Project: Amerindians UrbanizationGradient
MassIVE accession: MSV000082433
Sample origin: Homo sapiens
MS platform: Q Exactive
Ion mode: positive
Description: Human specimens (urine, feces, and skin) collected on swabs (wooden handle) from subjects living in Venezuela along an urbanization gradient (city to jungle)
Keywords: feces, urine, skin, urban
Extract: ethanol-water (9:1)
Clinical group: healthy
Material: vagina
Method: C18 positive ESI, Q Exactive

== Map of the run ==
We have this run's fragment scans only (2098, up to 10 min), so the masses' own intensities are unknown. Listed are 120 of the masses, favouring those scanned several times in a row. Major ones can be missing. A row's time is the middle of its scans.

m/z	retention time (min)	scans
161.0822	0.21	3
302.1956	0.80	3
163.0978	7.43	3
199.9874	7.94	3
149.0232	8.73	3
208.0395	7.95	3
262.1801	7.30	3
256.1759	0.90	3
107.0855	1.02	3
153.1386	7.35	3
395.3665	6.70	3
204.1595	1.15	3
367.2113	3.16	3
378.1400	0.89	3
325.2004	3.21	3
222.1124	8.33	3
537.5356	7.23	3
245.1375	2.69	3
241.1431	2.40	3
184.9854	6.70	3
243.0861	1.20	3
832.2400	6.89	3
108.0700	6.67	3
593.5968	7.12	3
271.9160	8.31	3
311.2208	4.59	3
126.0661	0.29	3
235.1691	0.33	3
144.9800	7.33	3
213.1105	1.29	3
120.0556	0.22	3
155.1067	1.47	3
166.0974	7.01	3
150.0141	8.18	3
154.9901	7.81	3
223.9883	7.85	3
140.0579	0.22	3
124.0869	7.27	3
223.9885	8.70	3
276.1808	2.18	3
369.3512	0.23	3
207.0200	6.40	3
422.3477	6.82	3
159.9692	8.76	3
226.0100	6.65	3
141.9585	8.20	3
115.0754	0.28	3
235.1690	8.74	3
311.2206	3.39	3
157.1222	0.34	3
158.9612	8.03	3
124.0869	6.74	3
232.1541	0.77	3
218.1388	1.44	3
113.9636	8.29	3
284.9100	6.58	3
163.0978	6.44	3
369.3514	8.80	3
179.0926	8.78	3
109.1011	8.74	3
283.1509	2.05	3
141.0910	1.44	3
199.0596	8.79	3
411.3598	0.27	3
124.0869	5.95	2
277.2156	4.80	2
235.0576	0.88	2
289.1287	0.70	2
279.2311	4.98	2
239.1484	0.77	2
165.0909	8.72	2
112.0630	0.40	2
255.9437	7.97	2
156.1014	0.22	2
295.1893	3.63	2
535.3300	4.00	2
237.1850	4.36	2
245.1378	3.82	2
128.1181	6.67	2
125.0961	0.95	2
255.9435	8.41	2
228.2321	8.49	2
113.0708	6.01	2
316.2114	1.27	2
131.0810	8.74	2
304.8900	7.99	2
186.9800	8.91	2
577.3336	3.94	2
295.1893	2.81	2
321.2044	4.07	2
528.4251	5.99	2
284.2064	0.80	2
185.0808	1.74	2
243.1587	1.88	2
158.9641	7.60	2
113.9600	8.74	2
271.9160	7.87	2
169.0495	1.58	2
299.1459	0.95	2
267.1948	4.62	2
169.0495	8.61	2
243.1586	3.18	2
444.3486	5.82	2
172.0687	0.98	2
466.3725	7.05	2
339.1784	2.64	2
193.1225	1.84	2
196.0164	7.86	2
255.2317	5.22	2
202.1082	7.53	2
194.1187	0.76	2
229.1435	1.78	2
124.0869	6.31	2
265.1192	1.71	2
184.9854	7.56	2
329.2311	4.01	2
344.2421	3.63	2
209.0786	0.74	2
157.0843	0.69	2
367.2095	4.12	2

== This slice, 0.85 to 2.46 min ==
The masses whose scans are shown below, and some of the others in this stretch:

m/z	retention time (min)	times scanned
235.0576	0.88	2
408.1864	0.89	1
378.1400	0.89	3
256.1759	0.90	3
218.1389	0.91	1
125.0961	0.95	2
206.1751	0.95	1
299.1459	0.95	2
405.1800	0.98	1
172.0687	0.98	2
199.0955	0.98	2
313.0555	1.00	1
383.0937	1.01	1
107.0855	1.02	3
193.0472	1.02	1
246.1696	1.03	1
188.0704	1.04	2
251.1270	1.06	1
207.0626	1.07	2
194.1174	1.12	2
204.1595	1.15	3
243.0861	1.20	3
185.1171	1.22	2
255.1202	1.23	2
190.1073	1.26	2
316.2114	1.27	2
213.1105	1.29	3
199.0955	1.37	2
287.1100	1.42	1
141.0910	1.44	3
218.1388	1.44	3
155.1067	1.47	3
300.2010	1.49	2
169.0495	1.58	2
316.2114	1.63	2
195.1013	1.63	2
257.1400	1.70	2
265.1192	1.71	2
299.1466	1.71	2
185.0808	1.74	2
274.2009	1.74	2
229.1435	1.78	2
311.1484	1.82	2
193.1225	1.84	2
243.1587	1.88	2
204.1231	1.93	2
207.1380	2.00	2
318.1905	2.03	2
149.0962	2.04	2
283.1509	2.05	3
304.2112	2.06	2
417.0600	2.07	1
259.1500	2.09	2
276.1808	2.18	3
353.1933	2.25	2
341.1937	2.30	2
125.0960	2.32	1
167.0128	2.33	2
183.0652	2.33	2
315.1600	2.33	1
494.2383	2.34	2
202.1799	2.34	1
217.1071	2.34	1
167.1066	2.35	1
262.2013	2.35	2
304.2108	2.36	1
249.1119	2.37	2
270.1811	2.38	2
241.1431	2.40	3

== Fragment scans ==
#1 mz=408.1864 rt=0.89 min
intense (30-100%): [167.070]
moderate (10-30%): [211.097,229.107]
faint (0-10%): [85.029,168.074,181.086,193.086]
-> Tentatively COc1cc(CC(O)CO)cc(OC)c1OC1OC(CO)C(O)C(O)C1O or a related isomer (C17H26O10, [M+NH4]+).
Peak assignments:
  167.070 = C9H11O3+
  193.086 = C11H13O3+
  211.097 = C11H15O4+
  229.107 = C11H17O5+

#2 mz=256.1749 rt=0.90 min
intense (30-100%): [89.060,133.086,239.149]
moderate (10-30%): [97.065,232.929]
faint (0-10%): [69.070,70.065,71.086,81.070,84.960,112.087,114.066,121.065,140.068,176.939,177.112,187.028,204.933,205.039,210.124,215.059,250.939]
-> [M+NH4]+ of C10H22O6, probably pentaethylene glycol, OCCOCCOCCOCCOCCO. Likely class: Organooxygen compounds.
Chance of each structure for C10H22O6 [M+NH4]+:
  pentaethylene glycol, OCCOCCOCCOCCOCCO, p=0.86
  something else, p=0.14
Peak assignments:
  69.070 = C5H9+
  89.060 = C4H9O2+ (*CCOCCO)
  97.065 = C6H9O+
  177.112 = C8H17O4+ (*CCOCCOCCOCCO)
  239.149 = C10H23O6+

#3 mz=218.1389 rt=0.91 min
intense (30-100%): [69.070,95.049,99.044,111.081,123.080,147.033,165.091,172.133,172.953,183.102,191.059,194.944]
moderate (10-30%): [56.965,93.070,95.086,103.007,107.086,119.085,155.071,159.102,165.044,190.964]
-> The ion is C10H20NO4+.
Peak assignments:
  69.070 = C5H9+
  93.070 = C7H9+
  95.049 = C6H7O+
  95.086 = C7H11+
  99.044 = C5H7O2+
  107.086 = C8H11+
  111.081 = C7H11O+
  119.085 = C9H11+
  155.071 = C8H11O3+
  159.102 = C8H15O3+
  165.091 = C10H13O2+
  172.133 = C9H18NO2+
  183.102 = C10H15O3+

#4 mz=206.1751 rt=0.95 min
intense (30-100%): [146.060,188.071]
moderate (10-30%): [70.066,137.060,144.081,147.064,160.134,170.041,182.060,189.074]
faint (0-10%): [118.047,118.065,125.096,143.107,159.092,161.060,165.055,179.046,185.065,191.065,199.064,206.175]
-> Ion formula probably C10H24NO3+. Much of the strong signal is not assigned to this ion.

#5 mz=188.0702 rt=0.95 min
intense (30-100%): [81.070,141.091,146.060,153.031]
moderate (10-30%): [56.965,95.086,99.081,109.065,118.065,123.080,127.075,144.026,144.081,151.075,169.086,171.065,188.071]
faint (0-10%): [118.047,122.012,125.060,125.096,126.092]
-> The ion is C11H10NO2+.

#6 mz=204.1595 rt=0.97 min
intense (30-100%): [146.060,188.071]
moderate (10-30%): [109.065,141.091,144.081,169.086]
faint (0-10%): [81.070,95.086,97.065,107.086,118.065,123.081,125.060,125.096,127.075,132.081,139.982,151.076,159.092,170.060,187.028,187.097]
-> Ion formula probably C10H22NO3+. A better scan would help confirm this. Much of the strong signal is not assigned to this ion.

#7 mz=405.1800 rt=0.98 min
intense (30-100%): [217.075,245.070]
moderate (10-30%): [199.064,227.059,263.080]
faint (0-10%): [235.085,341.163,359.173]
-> Candidate ion formulas, none certain: C16H29N4O6S+ 0.22. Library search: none.

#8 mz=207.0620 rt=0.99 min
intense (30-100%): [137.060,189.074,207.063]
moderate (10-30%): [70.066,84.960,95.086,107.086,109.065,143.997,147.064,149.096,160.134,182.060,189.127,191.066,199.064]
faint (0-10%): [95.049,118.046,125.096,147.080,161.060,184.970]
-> Small ions: 107.086 C8H11+, 95.086 C7H11+. No confident formula. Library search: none.

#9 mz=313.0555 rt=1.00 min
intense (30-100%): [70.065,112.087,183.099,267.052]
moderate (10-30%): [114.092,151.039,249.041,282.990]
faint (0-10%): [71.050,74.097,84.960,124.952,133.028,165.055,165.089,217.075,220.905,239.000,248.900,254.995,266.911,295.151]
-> Mass differences fit CH2O2 to 267.052. Small ions: 74.097 C4H12N+, 70.065 C4H8N+. Often a marker: 70.065 (proline immonium); isomers are possible. No confident formula. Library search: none.

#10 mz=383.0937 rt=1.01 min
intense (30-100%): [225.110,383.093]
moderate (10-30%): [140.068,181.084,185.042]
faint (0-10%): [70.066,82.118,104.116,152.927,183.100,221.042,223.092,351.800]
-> The ion is C15H20NaO10+. A better scan would help confirm this.

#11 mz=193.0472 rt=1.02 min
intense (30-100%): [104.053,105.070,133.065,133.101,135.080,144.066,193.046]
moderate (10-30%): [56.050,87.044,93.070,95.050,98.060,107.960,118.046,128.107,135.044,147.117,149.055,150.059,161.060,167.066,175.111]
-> Ion formula probably C8H10NaO4+. Another ion of the same compound would help confirm this. Much of the strong signal is not assigned to this ion.

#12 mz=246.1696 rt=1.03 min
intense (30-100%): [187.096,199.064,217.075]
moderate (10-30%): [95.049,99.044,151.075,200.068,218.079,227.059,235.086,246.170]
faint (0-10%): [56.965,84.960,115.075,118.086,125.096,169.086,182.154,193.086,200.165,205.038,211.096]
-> C12H24NO4+; most likely C12H24NO4 as [M]+. No structure assigned. Much of the strong signal is not assigned to this ion.

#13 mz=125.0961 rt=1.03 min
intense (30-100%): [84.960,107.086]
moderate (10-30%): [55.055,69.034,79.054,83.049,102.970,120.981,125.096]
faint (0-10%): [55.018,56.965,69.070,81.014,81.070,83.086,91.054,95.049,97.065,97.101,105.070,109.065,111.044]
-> Ion formula probably C8H13O+. Possibly formed in the source. Much of the strong signal is not assigned to this ion.

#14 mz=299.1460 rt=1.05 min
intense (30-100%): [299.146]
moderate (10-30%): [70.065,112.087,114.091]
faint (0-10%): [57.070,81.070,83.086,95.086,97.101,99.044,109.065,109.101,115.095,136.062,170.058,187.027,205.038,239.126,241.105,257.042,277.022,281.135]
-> Mass differences fit H2O to 281.135, C2H4O2 to 239.126. Small ions: 109.101 C8H13+, 97.101 C7H13+, 95.086 C7H11+, 81.070 C6H9+, 70.065 C4H8N+. Often a marker: 70.065 (proline immonium); isomers are possible. No confident formula. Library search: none.

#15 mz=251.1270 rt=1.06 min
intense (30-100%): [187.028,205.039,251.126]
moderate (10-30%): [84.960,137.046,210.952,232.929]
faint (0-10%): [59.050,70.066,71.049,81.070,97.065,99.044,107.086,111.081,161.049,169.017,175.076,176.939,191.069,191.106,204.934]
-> Small ions: 111.081 C7H11O+, 107.086 C8H11+, 99.044 C5H7O2+, 81.070 C6H9+, 71.049 C4H7O+, 70.066 C4H8N+, 59.050 C3H7O+. Often a marker: 70.066 (proline immonium); isomers are possible. No confident formula. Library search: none.

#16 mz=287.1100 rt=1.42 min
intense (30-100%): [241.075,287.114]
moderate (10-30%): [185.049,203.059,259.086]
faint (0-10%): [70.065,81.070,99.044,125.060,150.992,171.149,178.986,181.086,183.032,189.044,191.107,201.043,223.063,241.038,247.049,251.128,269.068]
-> Small ions: 125.060 C7H9O2+, 99.044 C5H7O2+, 81.070 C6H9+, 70.065 C4H8N+. No confident formula. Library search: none.

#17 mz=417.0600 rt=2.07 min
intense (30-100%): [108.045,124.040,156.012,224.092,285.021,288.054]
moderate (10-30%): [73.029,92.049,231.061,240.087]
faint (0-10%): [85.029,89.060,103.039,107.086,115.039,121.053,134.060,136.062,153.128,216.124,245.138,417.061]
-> Small ions: 124.040 C6H6NO2+, 115.039 C5H7O3+, 103.039 C4H7O3+, 92.049 C6H6N+, 89.060 C4H9O2+, 73.029 C3H5O2+. No confident formula. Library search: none.

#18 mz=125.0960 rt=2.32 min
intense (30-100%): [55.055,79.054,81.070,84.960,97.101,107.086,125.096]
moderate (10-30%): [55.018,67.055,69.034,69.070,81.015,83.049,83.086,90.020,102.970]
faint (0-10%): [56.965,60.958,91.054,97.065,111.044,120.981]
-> C8H13O+; most likely C8H12O as [M+H]+. No structure assigned.
Peak assignments:
  55.018 = C3H3O+
  55.055 = C4H7+
  67.055 = C5H7+
  69.034 = C4H5O+
  69.070 = C5H9+
  79.054 = C6H7+
  81.070 = C6H9+
  83.049 = C5H7O+
  83.086 = C6H11+
  91.054 = C7H7+
  97.065 = C6H9O+
  97.101 = C7H13+
  107.086 = C8H11+

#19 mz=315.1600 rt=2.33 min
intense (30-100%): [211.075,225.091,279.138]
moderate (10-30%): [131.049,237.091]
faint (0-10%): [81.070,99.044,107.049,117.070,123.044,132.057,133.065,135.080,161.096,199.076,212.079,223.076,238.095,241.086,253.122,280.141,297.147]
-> C19H23O4+; most likely C19H22O4 as [M+H]+. No structure assigned.
Chance of each structure for C19H22O4 [M+H]+:
  Oc1ccc2cc1Oc1ccc(cc1)CCC(O)CC(O)CC2, p=0.18
  Oc1ccc2cc1Oc1ccc(cc1)CCCCC(O)C(O)C2 (in silico), p=0.05
  something else, p=0.77
Peak assignments:
  99.044 = C5H7O2+
  107.049 = C7H7O+
  123.044 = C7H7O2+
  131.049 = C9H7O+
  133.065 = C9H9O+
  161.096 = C11H13O+
  199.076 = C13H11O2+
  211.075 = C14H11O2+
  225.091 = C15H13O2+
  237.091 = C16H13O2+
  241.086 = C15H13O3+
  279.138 = C19H19O2+
  297.147 = C19H21O3+

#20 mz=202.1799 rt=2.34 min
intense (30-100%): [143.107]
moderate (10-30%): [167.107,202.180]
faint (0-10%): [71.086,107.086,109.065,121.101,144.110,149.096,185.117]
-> [M]+ of C11H24NO2, probably Hexanoylcholine, CCCCCC(=O)OCC[N+](C)(C)C. Likely class: Organonitrogen compounds.
Chance of each structure for C11H24NO2 [M]+:
  Hexanoylcholine, CCCCCC(=O)OCC[N+](C)(C)C, p=0.72
  something else, p=0.28
Peak assignments:
  107.086 = C8H11+
  143.107 = C8H15O2+ (*CCOC(=O)CCCCC)
  202.180 = C11H24NO2+ precursor

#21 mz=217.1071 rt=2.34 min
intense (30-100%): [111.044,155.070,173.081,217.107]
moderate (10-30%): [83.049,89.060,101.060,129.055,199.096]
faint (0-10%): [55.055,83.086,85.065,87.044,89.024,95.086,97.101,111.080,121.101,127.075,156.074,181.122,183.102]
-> [M+H]+ of C10H16O5; best candidate, uncertain: Lactone G (AA-DEG), O=C1CCCCC(=O)OCCOCCO1.
Chance of each structure for C10H16O5 [M+H]+:
  Lactone G (AA-DEG), O=C1CCCCC(=O)OCCOCCO1, p=0.62
  something else, p=0.38
Peak assignments:
  55.055 = C4H7+
  83.049 = C5H7O+
  89.060 = C4H9O2+
  101.060 = C5H9O2+
  111.044 = C6H7O2+
  127.075 = C7H11O2+
  129.055 = C6H9O3+
  155.070 = C8H11O3+
  173.081 = C8H13O4+
  199.096 = C10H15O4+
  217.107 = C10H17O5+ precursor

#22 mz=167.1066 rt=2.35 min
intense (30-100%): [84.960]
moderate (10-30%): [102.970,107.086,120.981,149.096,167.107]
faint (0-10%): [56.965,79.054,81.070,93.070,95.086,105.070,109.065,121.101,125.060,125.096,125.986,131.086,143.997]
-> The ion is C10H15O2+. Possibly formed in the source. Much of the strong signal is not assigned to this ion.

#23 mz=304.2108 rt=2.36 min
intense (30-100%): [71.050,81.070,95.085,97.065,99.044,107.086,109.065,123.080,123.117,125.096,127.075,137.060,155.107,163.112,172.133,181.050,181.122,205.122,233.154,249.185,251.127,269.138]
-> Tentatively the lipid CAR 8:0;O (C15H29NO5, [M+H]+). A better scan would help confirm this.
Peak assignments:
  71.050 = C4H7O+
  81.070 = C6H9+
  95.085 = C7H11+
  97.065 = C6H9O+
  99.044 = C5H7O2+
  107.086 = C8H11+
  109.065 = C7H9O+
  123.117 = C9H15+
  127.075 = C7H11O2+
  137.060 = C8H9O2+
  155.107 = C9H15O2+
  163.112 = C11H15O+
  172.133 = C9H18NO2+
  205.122 = C13H17O2+
  233.154 = C15H21O2+

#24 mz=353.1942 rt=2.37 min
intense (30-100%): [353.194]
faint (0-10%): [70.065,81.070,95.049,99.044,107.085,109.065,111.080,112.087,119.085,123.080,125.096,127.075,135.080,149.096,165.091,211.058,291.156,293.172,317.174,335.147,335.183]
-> Mass differences fit H2O to 335.183, 2 H2O to 317.174. Small ions: 119.085 C9H11+, 107.085 C8H11+, 81.070 C6H9+, 70.065 C4H8N+. Often a marker: 70.065 (proline immonium); isomers are possible. No confident formula. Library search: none.

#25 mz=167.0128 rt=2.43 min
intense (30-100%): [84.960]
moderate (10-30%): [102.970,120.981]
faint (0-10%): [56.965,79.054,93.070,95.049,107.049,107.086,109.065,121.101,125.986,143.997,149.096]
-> Likely inorganic or metal-containing ion.

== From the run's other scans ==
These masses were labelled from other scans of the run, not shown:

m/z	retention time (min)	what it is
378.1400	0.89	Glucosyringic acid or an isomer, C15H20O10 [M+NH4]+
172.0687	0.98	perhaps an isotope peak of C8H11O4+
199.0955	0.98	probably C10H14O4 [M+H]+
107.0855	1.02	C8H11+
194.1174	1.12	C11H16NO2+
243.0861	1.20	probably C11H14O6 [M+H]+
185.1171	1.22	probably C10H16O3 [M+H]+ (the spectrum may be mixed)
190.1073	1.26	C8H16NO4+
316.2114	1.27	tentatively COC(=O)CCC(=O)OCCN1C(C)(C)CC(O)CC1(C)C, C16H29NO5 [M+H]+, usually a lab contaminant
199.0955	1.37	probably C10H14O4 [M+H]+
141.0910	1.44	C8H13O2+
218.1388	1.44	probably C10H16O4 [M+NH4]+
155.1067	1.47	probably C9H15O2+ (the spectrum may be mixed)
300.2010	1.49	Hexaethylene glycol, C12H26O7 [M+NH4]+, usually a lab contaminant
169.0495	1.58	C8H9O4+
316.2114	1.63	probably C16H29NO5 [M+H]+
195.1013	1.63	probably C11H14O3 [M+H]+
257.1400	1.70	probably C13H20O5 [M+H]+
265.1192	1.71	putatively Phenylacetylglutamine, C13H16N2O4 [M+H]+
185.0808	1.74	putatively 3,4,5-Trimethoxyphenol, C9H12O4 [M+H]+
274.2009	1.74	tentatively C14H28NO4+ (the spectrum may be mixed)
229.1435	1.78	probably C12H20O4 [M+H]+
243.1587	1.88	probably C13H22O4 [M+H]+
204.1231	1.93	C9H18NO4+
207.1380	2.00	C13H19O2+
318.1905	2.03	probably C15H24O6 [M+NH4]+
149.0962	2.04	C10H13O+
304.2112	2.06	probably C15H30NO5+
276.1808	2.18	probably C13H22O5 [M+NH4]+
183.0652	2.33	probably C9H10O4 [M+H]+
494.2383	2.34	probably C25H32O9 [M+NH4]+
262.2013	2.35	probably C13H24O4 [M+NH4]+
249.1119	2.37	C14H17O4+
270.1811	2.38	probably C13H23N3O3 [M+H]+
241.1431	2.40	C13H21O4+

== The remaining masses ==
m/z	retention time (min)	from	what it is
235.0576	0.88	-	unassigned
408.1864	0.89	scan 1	tentatively COc1cc(CC(O)CO)cc(OC)c1OC1OC(CO)C(O)C(O)C1O or an isomer, C17H26O10 [M+NH4]+
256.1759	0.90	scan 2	likely pentaethylene glycol, C10H22O6 [M+NH4]+, usually a lab contaminant
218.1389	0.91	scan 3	C10H20NO4+
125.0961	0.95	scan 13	tentatively C8H13O+ (the spectrum may be mixed)
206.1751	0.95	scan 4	tentatively C10H24NO3+ (the spectrum may be mixed)
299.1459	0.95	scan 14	unassigned
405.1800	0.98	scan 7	unassigned
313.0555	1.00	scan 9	unassigned
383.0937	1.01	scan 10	probably C15H20NaO10+
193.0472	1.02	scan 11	tentatively C8H10NaO4+ (the spectrum may be mixed)
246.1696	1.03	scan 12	probably C12H24NO4 [M]+ (the spectrum may be mixed)
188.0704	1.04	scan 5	probably C11H10NO2+
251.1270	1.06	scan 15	unassigned
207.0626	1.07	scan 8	unassigned
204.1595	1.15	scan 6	tentatively C10H22NO3+ (the spectrum may be mixed)
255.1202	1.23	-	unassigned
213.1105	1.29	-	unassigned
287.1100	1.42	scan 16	unassigned
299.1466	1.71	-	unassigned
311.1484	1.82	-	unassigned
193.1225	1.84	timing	probably [M+H-2H2O]+ of the molecule that gives 229.1435 (C12H20O4)
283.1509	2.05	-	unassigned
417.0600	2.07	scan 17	unassigned
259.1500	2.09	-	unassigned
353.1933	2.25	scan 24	unassigned
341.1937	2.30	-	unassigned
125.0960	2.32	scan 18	probably C8H12O [M+H]+
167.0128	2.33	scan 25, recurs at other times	probably an inorganic or metal-containing ion (perhaps background, or a peak's tail)
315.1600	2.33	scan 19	probably C19H22O4 [M+H]+
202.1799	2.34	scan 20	likely Hexanoylcholine, C11H24NO2 [M]+
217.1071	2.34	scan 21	tentatively Lactone G (AA-DEG), C10H16O5 [M+H]+, usually a lab contaminant
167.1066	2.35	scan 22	probably C10H15O2+ (the spectrum may be mixed)
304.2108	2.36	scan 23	tentatively CAR 8:0;O, C15H29NO5 [M+H]+

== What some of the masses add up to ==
- At 1.78 min, 2 masses probably come from one molecule, C12H20O4: 229.1435 [M+H]+ and 193.1225 [M+H-2H2O]+.